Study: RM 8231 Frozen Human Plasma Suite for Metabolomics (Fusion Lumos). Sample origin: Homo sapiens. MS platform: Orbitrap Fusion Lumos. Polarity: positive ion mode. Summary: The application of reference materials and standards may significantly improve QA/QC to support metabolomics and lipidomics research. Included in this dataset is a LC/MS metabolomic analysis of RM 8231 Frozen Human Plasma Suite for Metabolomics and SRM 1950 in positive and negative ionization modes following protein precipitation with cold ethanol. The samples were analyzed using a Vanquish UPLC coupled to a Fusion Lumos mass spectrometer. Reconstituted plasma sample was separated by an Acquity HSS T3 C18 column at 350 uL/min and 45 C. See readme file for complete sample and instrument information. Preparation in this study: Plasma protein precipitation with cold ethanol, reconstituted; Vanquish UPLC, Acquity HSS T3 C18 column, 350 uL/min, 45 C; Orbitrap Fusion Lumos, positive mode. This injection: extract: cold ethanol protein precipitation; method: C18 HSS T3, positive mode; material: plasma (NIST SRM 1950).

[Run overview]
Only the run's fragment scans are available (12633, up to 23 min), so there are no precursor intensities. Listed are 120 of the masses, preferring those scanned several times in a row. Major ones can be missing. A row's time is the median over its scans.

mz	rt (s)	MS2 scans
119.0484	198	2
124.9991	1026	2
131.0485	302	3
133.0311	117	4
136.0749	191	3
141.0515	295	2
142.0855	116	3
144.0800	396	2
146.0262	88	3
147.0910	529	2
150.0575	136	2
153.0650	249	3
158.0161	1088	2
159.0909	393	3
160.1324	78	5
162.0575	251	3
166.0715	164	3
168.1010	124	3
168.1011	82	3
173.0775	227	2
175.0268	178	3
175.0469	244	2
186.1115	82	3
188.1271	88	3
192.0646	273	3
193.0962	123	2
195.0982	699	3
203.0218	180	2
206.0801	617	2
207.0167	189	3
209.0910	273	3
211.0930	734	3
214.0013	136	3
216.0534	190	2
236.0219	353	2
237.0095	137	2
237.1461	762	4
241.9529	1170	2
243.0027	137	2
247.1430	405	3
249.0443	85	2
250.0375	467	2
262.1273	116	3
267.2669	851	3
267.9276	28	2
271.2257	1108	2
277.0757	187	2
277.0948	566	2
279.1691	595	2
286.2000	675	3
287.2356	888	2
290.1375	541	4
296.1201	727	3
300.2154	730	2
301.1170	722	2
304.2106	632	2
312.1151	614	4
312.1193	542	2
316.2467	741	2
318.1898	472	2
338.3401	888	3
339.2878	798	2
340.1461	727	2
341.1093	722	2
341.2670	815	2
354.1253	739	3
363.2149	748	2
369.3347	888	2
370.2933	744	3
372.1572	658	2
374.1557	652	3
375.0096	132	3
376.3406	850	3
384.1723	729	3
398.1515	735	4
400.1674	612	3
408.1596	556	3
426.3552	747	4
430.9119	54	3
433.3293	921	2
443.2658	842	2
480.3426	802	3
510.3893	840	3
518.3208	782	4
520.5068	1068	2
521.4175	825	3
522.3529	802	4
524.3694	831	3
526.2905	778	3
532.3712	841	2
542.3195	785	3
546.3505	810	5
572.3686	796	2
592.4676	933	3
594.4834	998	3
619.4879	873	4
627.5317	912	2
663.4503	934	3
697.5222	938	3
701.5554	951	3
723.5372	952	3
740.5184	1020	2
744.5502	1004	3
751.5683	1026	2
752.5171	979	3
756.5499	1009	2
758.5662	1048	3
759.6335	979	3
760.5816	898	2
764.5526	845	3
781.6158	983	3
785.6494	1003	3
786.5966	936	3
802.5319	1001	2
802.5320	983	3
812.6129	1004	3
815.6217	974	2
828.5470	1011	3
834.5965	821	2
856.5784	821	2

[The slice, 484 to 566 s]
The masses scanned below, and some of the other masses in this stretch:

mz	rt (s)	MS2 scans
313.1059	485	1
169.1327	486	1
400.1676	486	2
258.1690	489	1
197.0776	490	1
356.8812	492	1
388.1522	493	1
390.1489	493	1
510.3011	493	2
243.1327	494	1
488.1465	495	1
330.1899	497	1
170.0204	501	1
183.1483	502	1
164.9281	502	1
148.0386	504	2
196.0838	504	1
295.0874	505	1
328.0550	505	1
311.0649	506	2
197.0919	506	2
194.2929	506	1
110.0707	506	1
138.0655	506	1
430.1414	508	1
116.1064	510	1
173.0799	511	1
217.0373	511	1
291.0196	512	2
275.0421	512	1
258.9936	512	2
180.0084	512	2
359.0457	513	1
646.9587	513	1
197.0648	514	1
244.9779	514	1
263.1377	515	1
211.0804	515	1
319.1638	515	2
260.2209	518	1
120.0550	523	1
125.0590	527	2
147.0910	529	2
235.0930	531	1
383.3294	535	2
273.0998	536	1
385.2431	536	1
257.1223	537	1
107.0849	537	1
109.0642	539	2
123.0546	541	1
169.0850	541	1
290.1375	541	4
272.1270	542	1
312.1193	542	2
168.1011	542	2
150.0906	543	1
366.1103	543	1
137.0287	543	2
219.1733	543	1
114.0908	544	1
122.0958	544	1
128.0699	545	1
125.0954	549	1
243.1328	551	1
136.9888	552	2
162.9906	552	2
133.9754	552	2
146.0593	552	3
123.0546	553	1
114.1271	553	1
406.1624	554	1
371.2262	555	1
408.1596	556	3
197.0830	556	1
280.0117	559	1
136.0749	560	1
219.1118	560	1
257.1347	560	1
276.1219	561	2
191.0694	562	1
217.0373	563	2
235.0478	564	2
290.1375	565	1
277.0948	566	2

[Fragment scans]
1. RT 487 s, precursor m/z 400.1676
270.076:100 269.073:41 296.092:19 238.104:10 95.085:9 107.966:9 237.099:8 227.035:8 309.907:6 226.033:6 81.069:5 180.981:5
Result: Ion C21H26N3O3S+, likely [M+H]+ of C21H25N3O3S; structure open. Much of the strong signal is not assigned to this ion.

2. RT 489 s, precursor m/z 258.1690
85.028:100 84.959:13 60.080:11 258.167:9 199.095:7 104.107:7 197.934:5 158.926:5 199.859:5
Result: Level 3: CAR 6:1 | C13H23NO4 | [M+H]+.
Fragment ions: 60.080 C3H10N+ | 85.028 C4H5O2+ | 104.107 C5H14NO+ | 199.095 C10H15O4+ (loss of C3H9N) | 258.167 C13H24NO4+ precursor

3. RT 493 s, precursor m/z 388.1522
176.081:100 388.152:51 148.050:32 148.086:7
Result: Ion C19H23ClN5O2+, likely [M+H]+ of C19H22ClN5O2; structure open. Likely class: Diazinanes.
Fragment ions: 148.050 C7H6N3O+ | 148.086 C8H10N3+ | 176.081 C9H10N3O+ | 388.152 C19H23ClN5O2+ precursor
Chance of each structure for C19H22ClN5O2 [M+H]+: 4'-hydroxytrazodone, O=c1n(CCCN2CCN(c3ccc(O)c(Cl)c3)CC2)nc2ccccn12 0.61 | O=c1n(CCC[N+]2([O-])CCN(c3cccc(Cl)c3)CC2)nc2ccccn12 0.04 | not listed 0.35

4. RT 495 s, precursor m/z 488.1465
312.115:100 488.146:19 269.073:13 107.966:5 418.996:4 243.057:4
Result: Ion C23H26N3O7S+, likely [M+H]+ of C23H25N3O7S; structure open. Likely class: Benzothiazepines.
Fragment ions: 269.073 C15H13N2OS+ | 312.115 C17H18N3OS+ | 488.146 C23H26N3O7S+ precursor
Chance of each structure for C23H25N3O7S [M+H]+: O=C(O)C1OC(Oc2ccc3c(c2)Sc2ccccc2C(N2CCNCC2)=N3)C(O)C(O)C1O (in silico) 0.23 | not listed 0.77

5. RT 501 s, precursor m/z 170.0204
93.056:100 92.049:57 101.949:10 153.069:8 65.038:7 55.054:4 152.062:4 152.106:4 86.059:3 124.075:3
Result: Ion formula C8H5NNaO2+; adduct and structure open. This ion alone may not settle the call. Much of the strong signal is not assigned to this ion.

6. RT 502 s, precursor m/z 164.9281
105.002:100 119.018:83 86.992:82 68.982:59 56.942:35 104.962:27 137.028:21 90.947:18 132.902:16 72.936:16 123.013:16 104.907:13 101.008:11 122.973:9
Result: Losses from the precursor: CH4O to 132.902, C2H4O2 to 104.907.

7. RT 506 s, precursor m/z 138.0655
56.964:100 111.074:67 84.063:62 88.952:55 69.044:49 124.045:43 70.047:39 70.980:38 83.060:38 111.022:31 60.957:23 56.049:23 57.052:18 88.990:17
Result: Best ion formula, uncertain: C6H8N3O+. Much of the strong signal is not assigned to this ion.

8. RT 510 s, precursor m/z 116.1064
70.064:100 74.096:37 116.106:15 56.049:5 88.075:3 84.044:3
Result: Ion formula C6H14NO+; adduct and structure open.
Fragment ions: 56.049 C3H6N+ (loss of C3H8O) | 70.064 C4H8N+ (loss of C2H6O) | 74.096 C4H12N+ (loss of C2H2O) | 116.106 C6H14NO+ precursor

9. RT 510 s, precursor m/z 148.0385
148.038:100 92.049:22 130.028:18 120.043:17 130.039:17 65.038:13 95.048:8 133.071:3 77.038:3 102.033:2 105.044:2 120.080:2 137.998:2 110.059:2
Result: Ion C8H6NO2+, likely [M+H]+ of C8H5NO2; structure open. Likely class: Indoles and derivatives.
Fragment ions: 65.038 C5H5+ (loss of C3HNO2) | 77.038 C6H5+ (loss of C2HNO2) | 92.049 C6H6N+ (loss of C2O2) | 102.033 C7H4N+ (loss of CH2O2) | 120.043 C7H6NO+ (loss of CO) | 148.038 C8H6NO2+ precursor
Chance of each structure for C8H5NO2 [M+H]+: Isatin, O=C1C(O)=Nc2ccccc21 0.19 | Phthalimide, O=C1N=C(O)c2ccccc21 0.08 | not listed 0.73

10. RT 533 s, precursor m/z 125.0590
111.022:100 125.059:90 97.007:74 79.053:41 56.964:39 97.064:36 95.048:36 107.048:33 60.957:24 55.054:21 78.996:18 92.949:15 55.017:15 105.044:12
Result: Ion C7H9O2+, likely [M+H]+ of C7H8O2; structure open.

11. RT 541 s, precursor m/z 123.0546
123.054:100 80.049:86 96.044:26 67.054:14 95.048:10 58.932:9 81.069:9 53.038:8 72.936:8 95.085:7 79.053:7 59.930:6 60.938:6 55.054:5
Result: C6H6N2O, seen as [M+H]+; assigned to Nicotinamide, NC(=O)c1cccnc1. Likely class: Pyridines and derivatives.
Fragment ions: 53.038 C4H5+ (loss of C2H2N2O) | 55.054 C4H7+ (loss of C2N2O) | 67.054 C5H7+ (loss of CN2O) | 80.049 C5H6N+ (loss of HNCO) | 96.044 C5H6NO+ (loss of HCN) | 123.054 C6H7N2O+ precursor
Chance of each structure for C6H6N2O [M+H]+: Nicotinamide, NC(=O)c1cccnc1 0.94 | not listed 0.06

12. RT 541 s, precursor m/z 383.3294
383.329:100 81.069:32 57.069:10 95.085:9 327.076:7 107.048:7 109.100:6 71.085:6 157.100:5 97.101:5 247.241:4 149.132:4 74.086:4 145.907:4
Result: Ion formula C27H43O+; adduct and structure open. Likely class: Steroids and steroid derivatives.
Fragment ions: 57.069 C4H9+ | 71.085 C5H11+ | 81.069 C6H9+ | 95.085 C7H11+ | 97.101 C7H13+ | 107.048 C7H7O+ | 109.100 C8H13+ | 149.132 C11H17+ | 157.100 C12H13+ | 247.241 C18H31+ | 383.329 C27H43O+ precursor

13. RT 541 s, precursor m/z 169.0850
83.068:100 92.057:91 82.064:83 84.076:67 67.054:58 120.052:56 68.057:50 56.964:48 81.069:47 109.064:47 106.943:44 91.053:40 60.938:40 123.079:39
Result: Losses from the precursor: CH2O2 to 123.079, C2H4O2 to 109.064. Small ions: 123.079 C8H11O+, 109.064 C7H9O+, 91.053 C7H7+, 81.069 C6H9+, 67.054 C5H7+. Often a marker: 91.053 (benzyl or tropylium); isomers are possible.

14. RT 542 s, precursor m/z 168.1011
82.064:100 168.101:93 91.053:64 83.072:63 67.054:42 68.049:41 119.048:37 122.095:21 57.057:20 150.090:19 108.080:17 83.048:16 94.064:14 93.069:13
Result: Ion formula C9H14NO2+; adduct and structure open. May be an in-source fragment.
Fragment ions: 67.054 C5H7+ | 68.049 C4H6N+ | 82.064 C5H8N+ (loss of C4H6O2) | 83.048 C5H7O+ (loss of C4H7NO) | 91.053 C7H7+ (loss of C2H7NO2) | 93.069 C7H9+ (loss of C2H5NO2) | 94.064 C6H8N+ (loss of C3H6O2) | 108.080 C7H10N+ (loss of C2H4O2) | 119.048 C8H7O+ | 122.095 C8H12N+ (loss of CH2O2) | 150.090 C9H12NO+ (loss of H2O) | 168.101 C9H14NO2+ precursor

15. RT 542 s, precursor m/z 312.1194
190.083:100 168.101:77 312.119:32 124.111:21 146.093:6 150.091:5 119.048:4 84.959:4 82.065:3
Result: C16H19NO4, seen as [M+Na]+; assigned to Benzoylecgonine, CN1C2CCC1C(C(=O)O)C(OC(=O)c1ccccc1)C2. Likely class: Benzene and substituted derivatives.
Fragment ions: 119.048 C8H7O+ | 124.111 C8H14N+ | 146.093 C8H13NNa+ | 150.091 C9H12NO+ | 168.101 C9H14NO2+ | 190.083 C9H13NNaO2+ | 312.119 C16H19NNaO4+ precursor
Chance of each structure for C16H19NO4 [M+Na]+: Benzoylecgonine, CN1C2CCC1C(C(=O)O)C(OC(=O)c1ccccc1)C2 0.92 | not listed 0.08

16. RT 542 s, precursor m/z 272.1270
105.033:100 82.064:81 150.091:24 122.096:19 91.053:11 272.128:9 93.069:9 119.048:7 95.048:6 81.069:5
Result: Level 3: related to the [M+H]+ ion of Benzoylecgonine, CN1C2CCC1C(C(=O)O)C(OC(=O)c1ccccc1)C2, with -H2O (-18.0106 Da). (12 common, 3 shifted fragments) That gives C16H18NO3+. Probably water lost: an anhydro form, or an in-source dehydration ion of the same compound; the site is not known. Treat the relationship as a lead only.
Fragment ions: 81.069 C6H9+ | 82.064 C5H8N+ | 91.053 C7H7+ | 93.069 C7H9+ | 105.033 C7H5O+ | 119.048 C8H7O+ | 122.096 C8H12N+ | 150.091 C9H12NO+ | 272.128 C16H18NO3+ precursor

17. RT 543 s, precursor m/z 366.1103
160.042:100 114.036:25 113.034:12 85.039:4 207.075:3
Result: Ion C16H20N3O5S+, likely [M+H]+ of C16H19N3O5S; structure open. Likely class: Peptidomimetics.
Fragment ions: 113.034 C4H5N2O2+ | 114.036 C5H8NS+ | 160.042 C6H10NO2S+
Chance of each structure for C16H19N3O5S [M+H]+: amoxicillin diketopiperazine, CC1(C)SC(C2NC(=O)C(c3ccc(O)cc3)NC2=O)NC1C(=O)O 0.18 | not listed 0.82

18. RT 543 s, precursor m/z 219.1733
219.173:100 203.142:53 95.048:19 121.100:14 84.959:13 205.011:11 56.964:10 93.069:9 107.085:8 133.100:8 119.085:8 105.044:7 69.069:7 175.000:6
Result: Ion formula C15H23O+; adduct and structure open.
Fragment ions: 69.069 C5H9+ | 93.069 C7H9+ | 95.048 C6H7O+ | 107.085 C8H11+ | 119.085 C9H11+ | 121.100 C9H13+ (loss of C6H10O) | 133.100 C10H13+ (loss of C5H10O) | 203.142 C14H19O+ (loss of CH4) | 219.173 C15H23O+ precursor
Chance of each structure for C15H24O2 [M+H-H2O]+: 3,5-Di-tert-butyl-4-hydroxybenzyl alcohol, CC(C)(C)c1cc(CO)cc(C(C)(C)C)c1O 0.28 | not listed 0.72

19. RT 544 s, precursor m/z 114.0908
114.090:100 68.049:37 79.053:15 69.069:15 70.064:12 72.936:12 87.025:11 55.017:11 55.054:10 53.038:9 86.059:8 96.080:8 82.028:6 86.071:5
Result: Ion formula C6H12NO+; adduct and structure open.
Fragment ions: 53.038 C4H5+ (loss of C2H7NO) | 55.017 C3H3O+ (loss of C3H9N) | 55.054 C4H7+ (loss of C2H5NO) | 68.049 C4H6N+ (loss of C2H6O) | 69.069 C5H9+ (loss of CH3NO) | 70.064 C4H8N+ (loss of C2H4O) | 79.053 C6H7+ (loss of H2O + NH3) | 86.059 C4H8NO+ (loss of C2H4) | 96.080 C6H10N+ (loss of H2O) | 114.090 C6H12NO+ precursor
Chance of each structure for C6H11NO [M+H]+: Caprolactam, OC1=NCCCCC1 0.32 | 2-imino-4-methylpentanal, CC(C)CC(=N)C=O 0.05 | 2-iminohexanal, CCCCC(=N)C=O 0.05 | not listed 0.58

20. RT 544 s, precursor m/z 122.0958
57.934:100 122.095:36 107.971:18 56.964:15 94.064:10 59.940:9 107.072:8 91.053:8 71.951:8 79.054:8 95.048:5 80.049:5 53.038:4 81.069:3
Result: Best ion formula, uncertain: C8H12N+. May be an in-source fragment. Much of the strong signal is not assigned to this ion.

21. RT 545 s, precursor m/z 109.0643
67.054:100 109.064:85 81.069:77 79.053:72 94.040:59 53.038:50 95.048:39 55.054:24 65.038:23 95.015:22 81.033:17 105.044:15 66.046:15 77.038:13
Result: Ion formula C7H9O+; adduct and structure open.
Fragment ions: 53.038 C4H5+ (loss of C3H4O) | 55.054 C4H7+ (loss of C3H2O) | 65.038 C5H5+ (loss of C2H4O) | 67.054 C5H7+ (loss of C2H2O) | 77.038 C6H5+ (loss of CH4O) | 79.053 C6H7+ (loss of CH2O) | 81.033 C5H5O+ (loss of C2H4) | 81.069 C6H9+ (loss of CO) | 94.040 C6H6O+• | 95.048 C6H7O+ (loss of CH2) | 109.064 C7H9O+ precursor

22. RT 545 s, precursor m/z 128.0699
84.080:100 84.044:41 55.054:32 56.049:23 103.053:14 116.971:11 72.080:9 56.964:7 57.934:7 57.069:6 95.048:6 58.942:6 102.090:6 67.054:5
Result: Ion formula C6H10NO2+; adduct and structure open. May be an in-source fragment.
Fragment ions: 55.054 C4H7+ (loss of C2H3NO2) | 56.049 C3H6N+ (loss of C3H4O2) | 57.069 C4H9+ (loss of C2HNO2) | 67.054 C5H7+ (loss of CH3NO2) | 72.080 C4H10N+ (loss of C2O2) | 84.044 C4H6NO+ (loss of C2H4O) | 84.080 C5H10N+ (loss of CO2)

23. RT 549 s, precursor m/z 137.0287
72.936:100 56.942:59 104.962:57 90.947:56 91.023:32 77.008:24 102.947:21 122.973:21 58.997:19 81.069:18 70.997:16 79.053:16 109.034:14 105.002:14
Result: Losses from the precursor: CO to 109.034, CH4O to 105.002, CH2O2 to 91.023, C2H4O2 to 77.008.

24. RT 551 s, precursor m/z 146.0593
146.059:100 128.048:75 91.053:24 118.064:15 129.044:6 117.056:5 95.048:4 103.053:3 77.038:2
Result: Ion formula C9H8NO+; adduct and structure open. Likely class: Isoquinolines and derivatives.
Fragment ions: 91.053 C7H7+ (loss of C2HNO) | 103.053 C8H7+ (loss of HNCO) | 118.064 C8H8N+ (loss of CO) | 128.048 C9H6N+ (loss of H2O) | 146.059 C9H8NO+ precursor

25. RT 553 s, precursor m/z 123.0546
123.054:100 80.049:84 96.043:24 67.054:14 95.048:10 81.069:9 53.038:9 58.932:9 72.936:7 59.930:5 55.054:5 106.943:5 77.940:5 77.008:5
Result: C6H6N2O, seen as [M+H]+; assigned to Nicotinamide, NC(=O)c1cccnc1. Likely class: Pyridines and derivatives.
Fragment ions: 53.038 C4H5+ (loss of C2H2N2O) | 55.054 C4H7+ (loss of C2N2O) | 67.054 C5H7+ (loss of CN2O) | 80.049 C5H6N+ (loss of HNCO) | 96.043 C5H6NO+ (loss of HCN) | 123.054 C6H7N2O+ precursor
Chance of each structure for C6H6N2O [M+H]+: Nicotinamide, NC(=O)c1cccnc1 0.95 | not listed 0.05

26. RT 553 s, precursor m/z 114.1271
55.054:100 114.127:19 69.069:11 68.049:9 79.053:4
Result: Ion formula C7H16N+; adduct and structure open.
Fragment ions: 55.054 C4H7+ (loss of C3H9N) | 69.069 C5H9+ (loss of C2H7N) | 114.127 C7H16N+ precursor

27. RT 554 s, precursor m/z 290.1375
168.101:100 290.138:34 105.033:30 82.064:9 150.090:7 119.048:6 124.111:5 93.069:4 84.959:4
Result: Comes out with scan 15, and the two masses fit one molecule, C16H19NO4, as [M+Na]+ there and [M+H]+ here. Neutral formula C16H19NO4 ([M+H]+); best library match Benzoylecgonine, SMILES CN1C2CCC1C(C(=O)O)C(OC(=O)c1ccccc1)C2. (Benzenoids / Benzene and substituted derivatives).
Fragment ions: 82.064 C5H8N+ | 93.069 C7H9+ | 105.033 C7H5O+ benzoyl | 119.048 C8H7O+ | 124.111 C8H14N+ | 150.090 C9H12NO+ | 168.101 C9H14NO2+ | 290.138 C16H20NO4+ precursor

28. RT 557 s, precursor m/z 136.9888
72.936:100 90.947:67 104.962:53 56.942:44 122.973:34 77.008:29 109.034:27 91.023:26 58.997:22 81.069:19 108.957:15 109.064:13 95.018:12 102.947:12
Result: Likely iron adduct ion: FeC2H9O3+.

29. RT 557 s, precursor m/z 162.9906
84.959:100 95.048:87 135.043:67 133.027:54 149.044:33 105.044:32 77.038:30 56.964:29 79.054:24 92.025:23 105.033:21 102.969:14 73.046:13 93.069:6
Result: Likely calcium adduct ion: CaC3H7O5+.

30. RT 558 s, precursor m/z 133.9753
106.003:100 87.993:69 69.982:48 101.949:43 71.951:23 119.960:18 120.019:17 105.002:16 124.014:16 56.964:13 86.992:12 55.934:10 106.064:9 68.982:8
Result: Losses from the precursor: CH4O to 101.949.

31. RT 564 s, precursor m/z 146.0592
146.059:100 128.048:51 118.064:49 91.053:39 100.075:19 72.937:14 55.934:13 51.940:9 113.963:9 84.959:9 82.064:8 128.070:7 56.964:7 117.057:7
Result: Ion formula C9H8NO+; adduct and structure open. Likely class: Quinolines and derivatives.
Fragment ions: 91.053 C7H7+ (loss of C2HNO) | 117.057 C8H7N+• | 118.064 C8H8N+ (loss of CO) | 128.048 C9H6N+ (loss of H2O) | 146.059 C9H8NO+ precursor

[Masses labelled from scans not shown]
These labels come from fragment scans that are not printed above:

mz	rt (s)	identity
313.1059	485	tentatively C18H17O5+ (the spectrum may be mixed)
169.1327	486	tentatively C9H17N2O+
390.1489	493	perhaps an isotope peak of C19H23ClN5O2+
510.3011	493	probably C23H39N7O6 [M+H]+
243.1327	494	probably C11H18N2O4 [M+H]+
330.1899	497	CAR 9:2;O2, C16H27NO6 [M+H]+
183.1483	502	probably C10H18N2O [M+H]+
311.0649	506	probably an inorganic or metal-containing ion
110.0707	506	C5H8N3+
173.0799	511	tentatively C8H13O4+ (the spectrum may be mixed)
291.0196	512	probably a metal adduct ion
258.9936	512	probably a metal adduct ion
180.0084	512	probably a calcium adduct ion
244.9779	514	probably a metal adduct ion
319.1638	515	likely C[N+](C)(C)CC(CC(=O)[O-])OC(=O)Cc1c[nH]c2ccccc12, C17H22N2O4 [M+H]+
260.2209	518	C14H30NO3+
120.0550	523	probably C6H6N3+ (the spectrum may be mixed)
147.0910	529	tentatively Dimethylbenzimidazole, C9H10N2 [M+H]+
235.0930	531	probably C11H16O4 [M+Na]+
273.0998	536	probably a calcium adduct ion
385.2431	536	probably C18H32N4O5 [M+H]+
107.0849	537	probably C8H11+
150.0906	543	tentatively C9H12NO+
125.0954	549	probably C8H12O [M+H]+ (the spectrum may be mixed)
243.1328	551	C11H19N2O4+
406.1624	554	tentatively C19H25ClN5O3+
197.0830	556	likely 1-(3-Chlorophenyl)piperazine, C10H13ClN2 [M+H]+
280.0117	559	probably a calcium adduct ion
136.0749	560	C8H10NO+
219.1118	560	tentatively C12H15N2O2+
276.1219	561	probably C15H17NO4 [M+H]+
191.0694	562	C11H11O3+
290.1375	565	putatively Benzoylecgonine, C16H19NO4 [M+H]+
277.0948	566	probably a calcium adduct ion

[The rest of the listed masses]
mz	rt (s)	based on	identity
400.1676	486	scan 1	probably C21H25N3O3S [M+H]+ (the spectrum may be mixed)
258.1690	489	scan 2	CAR 6:1, C13H23NO4 [M+H]+
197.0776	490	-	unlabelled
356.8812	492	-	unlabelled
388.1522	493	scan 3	probably C19H22ClN5O2 [M+H]+
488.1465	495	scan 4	probably C23H25N3O7S [M+H]+
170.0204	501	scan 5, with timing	probably [M+Na]+ of the molecule that gives 148.0386 (C8H5NO2)
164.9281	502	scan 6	unlabelled
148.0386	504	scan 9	probably C8H5NO2 [M+H]+
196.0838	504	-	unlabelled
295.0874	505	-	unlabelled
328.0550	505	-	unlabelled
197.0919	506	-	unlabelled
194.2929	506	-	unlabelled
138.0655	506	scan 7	tentatively C6H8N3O+ (the spectrum may be mixed)
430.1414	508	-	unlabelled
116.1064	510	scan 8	C6H14NO+
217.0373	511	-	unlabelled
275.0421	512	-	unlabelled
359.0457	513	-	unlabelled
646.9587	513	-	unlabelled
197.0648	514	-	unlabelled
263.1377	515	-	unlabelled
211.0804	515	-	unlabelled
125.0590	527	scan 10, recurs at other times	probably C7H8O2 [M+H]+ (perhaps background, or a peak's tail)
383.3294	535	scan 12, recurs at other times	C27H43O+ (perhaps background, or a peak's tail)
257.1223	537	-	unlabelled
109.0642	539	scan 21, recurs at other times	C7H9O+ (perhaps background, or a peak's tail)
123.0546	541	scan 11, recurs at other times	Nicotinamide, C6H6N2O [M+H]+ (perhaps background, or a peak's tail)
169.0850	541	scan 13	unlabelled
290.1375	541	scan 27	putatively Benzoylecgonine, C16H19NO4 [M+H]+
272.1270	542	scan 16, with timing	probably [M+H-H2O]+ of the molecule that gives 290.1375 (putatively Benzoylecgonine)
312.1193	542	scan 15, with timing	probably [M+Na]+ of the molecule that gives 290.1375 (putatively Benzoylecgonine)
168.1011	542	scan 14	C9H14NO2+
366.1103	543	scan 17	probably C16H19N3O5S [M+H]+
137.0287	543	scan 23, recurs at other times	unlabelled (perhaps background, or a peak's tail)
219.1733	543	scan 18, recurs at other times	C15H23O+ (perhaps background, or a peak's tail)
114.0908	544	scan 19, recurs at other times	C6H12NO+ (perhaps background, or a peak's tail)
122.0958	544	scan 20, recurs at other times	tentatively C8H12N+ (the spectrum may be mixed) (perhaps background, or a peak's tail)
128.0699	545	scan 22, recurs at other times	C6H10NO2+ (perhaps background, or a peak's tail)
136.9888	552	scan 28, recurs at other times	probably an iron adduct ion (perhaps background, or a peak's tail)
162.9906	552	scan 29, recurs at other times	probably a calcium adduct ion (perhaps background, or a peak's tail)
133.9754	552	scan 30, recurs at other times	unlabelled (perhaps background, or a peak's tail)
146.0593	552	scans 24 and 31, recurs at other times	C9H8NO+ (perhaps background, or a peak's tail)
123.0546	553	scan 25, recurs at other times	Nicotinamide, C6H6N2O [M+H]+ (perhaps background, or a peak's tail)
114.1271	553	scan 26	C7H16N+
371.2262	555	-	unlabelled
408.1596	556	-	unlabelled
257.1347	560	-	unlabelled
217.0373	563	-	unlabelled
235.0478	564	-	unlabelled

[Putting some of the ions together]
- At 504 s, 2 masses probably come from one molecule, C8H5NO2: 148.0386 [M+H]+ and 170.0204 [M+Na]+.
- At 541 s, 3 masses probably come from one molecule, putatively Benzoylecgonine (C16H19NO4): 290.1375 [M+H]+, 312.1193 [M+Na]+ and 272.1270 [M+H-H2O]+.